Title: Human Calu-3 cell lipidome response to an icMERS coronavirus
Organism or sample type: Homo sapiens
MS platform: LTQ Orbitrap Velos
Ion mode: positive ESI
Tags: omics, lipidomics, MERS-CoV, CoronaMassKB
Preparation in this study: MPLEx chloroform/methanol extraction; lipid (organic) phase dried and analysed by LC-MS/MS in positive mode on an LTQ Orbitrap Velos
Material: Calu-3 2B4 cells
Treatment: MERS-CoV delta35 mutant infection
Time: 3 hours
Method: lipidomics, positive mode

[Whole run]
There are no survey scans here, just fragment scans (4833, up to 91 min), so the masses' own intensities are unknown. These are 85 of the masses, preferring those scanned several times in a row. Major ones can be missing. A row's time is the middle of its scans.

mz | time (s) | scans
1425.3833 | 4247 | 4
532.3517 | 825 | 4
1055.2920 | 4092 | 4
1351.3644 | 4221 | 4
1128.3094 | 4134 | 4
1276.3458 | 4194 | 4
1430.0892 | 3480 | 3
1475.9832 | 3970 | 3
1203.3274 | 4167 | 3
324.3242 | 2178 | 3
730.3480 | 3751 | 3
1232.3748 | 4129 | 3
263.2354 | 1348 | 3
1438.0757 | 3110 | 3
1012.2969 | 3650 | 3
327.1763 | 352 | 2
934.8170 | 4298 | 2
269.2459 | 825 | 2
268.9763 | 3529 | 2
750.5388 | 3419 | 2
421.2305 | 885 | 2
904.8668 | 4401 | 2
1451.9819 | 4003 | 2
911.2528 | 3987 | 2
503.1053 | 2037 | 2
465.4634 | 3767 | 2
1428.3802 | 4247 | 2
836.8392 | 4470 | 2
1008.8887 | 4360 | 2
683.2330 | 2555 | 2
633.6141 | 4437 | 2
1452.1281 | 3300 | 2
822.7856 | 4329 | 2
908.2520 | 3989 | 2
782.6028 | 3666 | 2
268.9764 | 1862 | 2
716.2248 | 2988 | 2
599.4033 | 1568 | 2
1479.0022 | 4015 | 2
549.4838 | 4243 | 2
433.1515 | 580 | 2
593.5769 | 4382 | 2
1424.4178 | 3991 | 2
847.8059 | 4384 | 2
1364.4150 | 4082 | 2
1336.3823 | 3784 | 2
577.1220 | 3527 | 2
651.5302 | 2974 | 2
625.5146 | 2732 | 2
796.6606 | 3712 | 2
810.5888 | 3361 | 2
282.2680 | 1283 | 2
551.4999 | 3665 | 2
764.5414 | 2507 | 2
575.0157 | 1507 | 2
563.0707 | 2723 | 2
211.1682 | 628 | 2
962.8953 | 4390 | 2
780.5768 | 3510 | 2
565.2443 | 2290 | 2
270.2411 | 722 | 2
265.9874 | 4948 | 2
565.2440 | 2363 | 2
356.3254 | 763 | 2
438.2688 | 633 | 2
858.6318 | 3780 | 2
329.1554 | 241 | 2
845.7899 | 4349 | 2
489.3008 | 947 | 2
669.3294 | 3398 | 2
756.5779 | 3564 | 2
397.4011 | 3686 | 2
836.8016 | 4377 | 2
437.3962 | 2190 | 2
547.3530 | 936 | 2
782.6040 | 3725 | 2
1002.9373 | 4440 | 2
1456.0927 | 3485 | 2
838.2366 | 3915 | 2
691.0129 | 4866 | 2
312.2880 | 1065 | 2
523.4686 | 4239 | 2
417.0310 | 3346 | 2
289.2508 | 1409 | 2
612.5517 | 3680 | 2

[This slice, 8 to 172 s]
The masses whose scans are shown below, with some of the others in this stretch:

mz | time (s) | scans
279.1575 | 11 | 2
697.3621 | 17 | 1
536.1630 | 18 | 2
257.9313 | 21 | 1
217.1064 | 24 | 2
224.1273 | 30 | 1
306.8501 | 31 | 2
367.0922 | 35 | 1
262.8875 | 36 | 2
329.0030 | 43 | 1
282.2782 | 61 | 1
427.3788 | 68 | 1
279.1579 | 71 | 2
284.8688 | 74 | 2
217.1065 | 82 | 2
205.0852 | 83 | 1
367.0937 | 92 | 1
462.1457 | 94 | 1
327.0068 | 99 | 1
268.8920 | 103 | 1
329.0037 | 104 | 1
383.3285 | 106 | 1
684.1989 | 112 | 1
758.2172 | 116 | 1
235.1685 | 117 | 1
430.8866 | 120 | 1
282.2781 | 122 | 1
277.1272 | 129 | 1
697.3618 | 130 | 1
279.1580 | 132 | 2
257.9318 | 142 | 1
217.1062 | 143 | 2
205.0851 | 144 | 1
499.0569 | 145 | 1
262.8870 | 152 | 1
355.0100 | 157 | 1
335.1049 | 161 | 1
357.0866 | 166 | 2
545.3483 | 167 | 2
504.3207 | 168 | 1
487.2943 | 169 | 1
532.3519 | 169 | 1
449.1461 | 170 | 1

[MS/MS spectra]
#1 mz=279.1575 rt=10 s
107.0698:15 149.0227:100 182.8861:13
C16H23O4+; most likely C16H22O4 as [M+H]+. No structure assigned. Class: Benzene and substituted derivatives.
Chance of each structure for C16H22O4 [M+H]+:
  0.27 Diisobutyl phthalate, CC(C)COC(=O)c1ccccc1C(=O)OCC(C)C
  0.08 Dibutyl phthalate, CCCCOC(=O)c1ccccc1C(=O)OCCCC
  0.06 Octyl hydrogen phthalate, CCCCCCCCOC(=O)c1ccccc1C(=O)O
  0.59 something else

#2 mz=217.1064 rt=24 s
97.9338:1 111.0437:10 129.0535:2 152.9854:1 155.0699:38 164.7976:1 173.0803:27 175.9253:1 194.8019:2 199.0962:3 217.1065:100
Fragments with one fitting formula: 155.0699 C8H11O3+, 111.0437 C6H7O2+. Ranked ion formulas (unconfirmed): C10H17O5+ 0.75. If right, neutral C10H16O5, [M+H]+. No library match.

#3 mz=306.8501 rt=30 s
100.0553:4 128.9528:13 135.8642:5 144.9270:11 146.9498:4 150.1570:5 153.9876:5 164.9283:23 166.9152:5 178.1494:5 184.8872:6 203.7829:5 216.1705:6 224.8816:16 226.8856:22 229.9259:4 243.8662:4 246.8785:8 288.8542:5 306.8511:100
Reads as inorganic or metal-containing ion.

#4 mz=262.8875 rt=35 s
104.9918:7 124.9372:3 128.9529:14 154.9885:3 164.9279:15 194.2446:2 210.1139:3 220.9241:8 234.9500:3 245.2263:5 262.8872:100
Reads as inorganic or metal-containing ion. This scan alone may not settle the call.

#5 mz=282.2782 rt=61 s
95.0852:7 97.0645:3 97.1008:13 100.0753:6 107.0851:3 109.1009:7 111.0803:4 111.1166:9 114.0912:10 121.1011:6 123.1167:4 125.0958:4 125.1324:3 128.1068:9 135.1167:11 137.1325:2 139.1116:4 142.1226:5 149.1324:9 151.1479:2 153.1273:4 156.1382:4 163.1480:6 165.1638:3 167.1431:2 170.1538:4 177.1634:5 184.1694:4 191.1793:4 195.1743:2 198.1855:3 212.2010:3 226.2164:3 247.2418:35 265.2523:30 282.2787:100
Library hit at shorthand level: FA 18:1 amide | C18H35NO | [M+H]+. Class: fatty acid amide.

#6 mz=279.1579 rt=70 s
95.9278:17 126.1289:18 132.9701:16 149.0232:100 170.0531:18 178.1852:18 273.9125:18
C16H23O4+; most likely C16H22O4 as [M+H]+. No structure assigned.

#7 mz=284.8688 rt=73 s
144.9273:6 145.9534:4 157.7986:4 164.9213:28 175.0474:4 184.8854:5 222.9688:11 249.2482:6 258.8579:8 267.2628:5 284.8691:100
Reads as inorganic or metal-containing ion.

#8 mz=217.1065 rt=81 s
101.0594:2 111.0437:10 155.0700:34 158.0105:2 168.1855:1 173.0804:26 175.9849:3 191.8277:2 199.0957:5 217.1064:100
Losses from the precursor: H2O to 199.0957. Fragments with one fitting formula: 155.0700 C8H11O3+, 111.0437 C6H7O2+, 101.0594 C5H9O2+. Ranked ion formulas (unconfirmed): C10H17O5+ 0.76. If right, neutral C10H16O5, [M+H]+. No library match.

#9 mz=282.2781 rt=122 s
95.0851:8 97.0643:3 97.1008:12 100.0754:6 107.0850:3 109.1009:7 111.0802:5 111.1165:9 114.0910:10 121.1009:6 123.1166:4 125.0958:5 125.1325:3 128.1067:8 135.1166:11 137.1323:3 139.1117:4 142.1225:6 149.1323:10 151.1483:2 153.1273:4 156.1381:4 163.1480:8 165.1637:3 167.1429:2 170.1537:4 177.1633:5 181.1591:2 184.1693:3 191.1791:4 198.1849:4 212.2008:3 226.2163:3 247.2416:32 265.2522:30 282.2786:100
FA 18:1 amide, C18H35NO, [M+H]+ (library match). Compound class: fatty acid amide.

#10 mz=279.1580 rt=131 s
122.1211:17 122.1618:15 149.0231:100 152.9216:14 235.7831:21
C16H23O4+; most likely C16H22O4 as [M+H]+. No structure assigned. Class: Benzene and substituted derivatives.
Chance of each structure for C16H22O4 [M+H]+:
  0.24 Octyl hydrogen phthalate, CCCCCCCCOC(=O)c1ccccc1C(=O)O
  0.76 something else

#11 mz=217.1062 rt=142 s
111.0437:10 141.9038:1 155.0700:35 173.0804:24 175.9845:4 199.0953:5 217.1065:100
Formula only (level 4): C10H16O5, [M+H]+.

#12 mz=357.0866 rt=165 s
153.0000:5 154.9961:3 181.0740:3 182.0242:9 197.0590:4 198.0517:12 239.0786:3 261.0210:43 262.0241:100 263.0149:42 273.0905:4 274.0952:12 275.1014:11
Ion formula C16H18N2NaO4S+; adduct and structure open.

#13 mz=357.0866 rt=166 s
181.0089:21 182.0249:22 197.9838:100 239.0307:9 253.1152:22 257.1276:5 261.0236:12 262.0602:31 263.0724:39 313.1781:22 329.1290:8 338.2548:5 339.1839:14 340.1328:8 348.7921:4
Ion formula C16H18N2NaO4S+; adduct and structure open. This scan alone may not settle the call.

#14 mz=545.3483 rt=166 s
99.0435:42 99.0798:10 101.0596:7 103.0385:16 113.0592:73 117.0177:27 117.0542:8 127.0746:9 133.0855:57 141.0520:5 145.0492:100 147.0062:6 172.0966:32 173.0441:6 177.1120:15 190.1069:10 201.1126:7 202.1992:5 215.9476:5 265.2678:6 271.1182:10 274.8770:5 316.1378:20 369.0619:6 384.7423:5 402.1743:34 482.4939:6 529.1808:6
Fragments with one fitting formula: 172.0966 C8H14NO3+, 145.0492 C6H9O4+, 133.0855 C6H13O3+, 113.0592 C6H9O2+, 99.0435 C5H7O2+. No confident formula. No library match.

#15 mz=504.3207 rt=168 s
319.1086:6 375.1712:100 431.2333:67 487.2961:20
Losses from the precursor: NH3 to 487.2961. Tentative composition C29H47NO4P+.
Chance of each structure for C29H43O4P [M+NH4]+:
  0.47 CC(C)(C)c1cc2c(c(C(C)(C)C)c1)OP(=O)(O)Oc1c(cc(C(C)(C)C)cc1C(C)(C)C)C2
  0.53 something else

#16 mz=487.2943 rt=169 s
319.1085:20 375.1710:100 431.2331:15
Losses from the precursor: C4H8 to 431.2331. Tentatively CC(C)(C)c1cc2c(c(C(C)(C)C)c1)OP(=O)(O)Oc1c(cc(C(C)(C)C)cc1C(C)(C)C)C2 (C29H43O4P, [M+H]+). Class: Organic phosphoric acids and derivatives.
Chance of each structure for C29H43O4P [M+H]+:
  0.54 CC(C)(C)c1cc2c(c(C(C)(C)C)c1)OP(=O)(O)Oc1c(cc(C(C)(C)C)cc1C(C)(C)C)C2
  0.04 CC(C)(C)c1ccc2c(C(C)(C)C)c1Cc1c(C(C)(C)C)ccc(c1C(C)(C)C)OP(=O)(O)O2
  0.04 COP1(=O)Oc2c(cc(C(C)(C)C)cc2C(C)(C)C)-c2cc(C(C)(C)C)cc(C(C)(C)C)c2O1
  0.04 CC(C)(C)c1cc2c(c(C(C)(C)C)c1)Cc1c(cc(C(C)(C)C)cc1C(C)(C)C)OP(=O)(O)O2
  0.34 something else

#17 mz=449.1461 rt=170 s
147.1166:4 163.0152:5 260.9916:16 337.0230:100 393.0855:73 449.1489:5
Losses from the precursor: C4H8 to 393.0855. Tentatively CC(C)(C)c1ccc(OP2(=O)OCC3(COP(=O)(O)OC3)CO2)c(C(C)(C)C)c1 (C19H30O8P2, [M+H]+).
Chance of each structure for C19H30O8P2 [M+H]+:
  0.52 CC(C)(C)c1ccc(OP2(=O)OCC3(COP(=O)(O)OC3)CO2)c(C(C)(C)C)c1
  0.48 something else

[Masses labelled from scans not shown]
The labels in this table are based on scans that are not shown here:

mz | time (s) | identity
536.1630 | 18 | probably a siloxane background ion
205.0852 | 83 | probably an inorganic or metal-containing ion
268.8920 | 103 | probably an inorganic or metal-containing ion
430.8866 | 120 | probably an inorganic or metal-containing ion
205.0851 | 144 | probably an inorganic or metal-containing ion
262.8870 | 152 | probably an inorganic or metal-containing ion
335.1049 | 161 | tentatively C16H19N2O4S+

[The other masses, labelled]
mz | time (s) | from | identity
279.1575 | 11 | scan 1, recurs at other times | probably C16H22O4 [M+H]+ (perhaps background, or a peak's tail)
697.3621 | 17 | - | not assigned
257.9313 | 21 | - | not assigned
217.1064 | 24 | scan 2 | not assigned
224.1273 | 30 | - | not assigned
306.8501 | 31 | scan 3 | probably an inorganic or metal-containing ion
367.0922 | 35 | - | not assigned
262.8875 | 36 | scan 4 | probably an inorganic or metal-containing ion
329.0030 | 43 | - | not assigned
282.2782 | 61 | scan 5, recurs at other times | putatively FA 18:1 amide, C18H35NO [M+H]+, usually a lab contaminant (perhaps background, or a peak's tail)
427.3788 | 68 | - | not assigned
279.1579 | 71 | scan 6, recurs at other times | probably C16H22O4 [M+H]+ (perhaps background, or a peak's tail)
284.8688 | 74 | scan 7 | probably an inorganic or metal-containing ion
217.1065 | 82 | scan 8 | not assigned
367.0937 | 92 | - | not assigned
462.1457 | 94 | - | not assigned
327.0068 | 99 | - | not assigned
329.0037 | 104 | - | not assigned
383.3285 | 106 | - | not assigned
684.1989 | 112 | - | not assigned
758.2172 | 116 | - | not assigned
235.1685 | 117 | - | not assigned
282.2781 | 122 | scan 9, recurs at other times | putatively FA 18:1 amide, C18H35NO [M+H]+, usually a lab contaminant (perhaps background, or a peak's tail)
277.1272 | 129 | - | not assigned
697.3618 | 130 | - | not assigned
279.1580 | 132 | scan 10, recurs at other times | probably C16H22O4 [M+H]+ (perhaps background, or a peak's tail)
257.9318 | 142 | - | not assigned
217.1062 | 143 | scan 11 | probably C10H16O5 [M+H]+
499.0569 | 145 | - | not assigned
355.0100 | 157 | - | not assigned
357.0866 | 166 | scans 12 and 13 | probably C16H18N2NaO4S+
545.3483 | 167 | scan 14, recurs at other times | not assigned (perhaps background, or a peak's tail)
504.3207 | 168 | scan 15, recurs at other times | tentatively C29H47NO4P+ (perhaps background, or a peak's tail)
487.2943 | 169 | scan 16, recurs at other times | tentatively CC(C)(C)c1cc2c(c(C(C)(C)C)c1)OP(=O)(O)Oc1c(cc(C(C)(C)C)cc1C(C)(C)C)C2, C29H43O4P [M+H]+, usually a lab contaminant (perhaps background, or a peak's tail)
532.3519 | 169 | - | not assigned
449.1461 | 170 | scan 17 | tentatively CC(C)(C)c1ccc(OP2(=O)OCC3(COP(=O)(O)OC3)CO2)c(C(C)(C)C)c1, C19H30O8P2 [M+H]+, usually a lab contaminant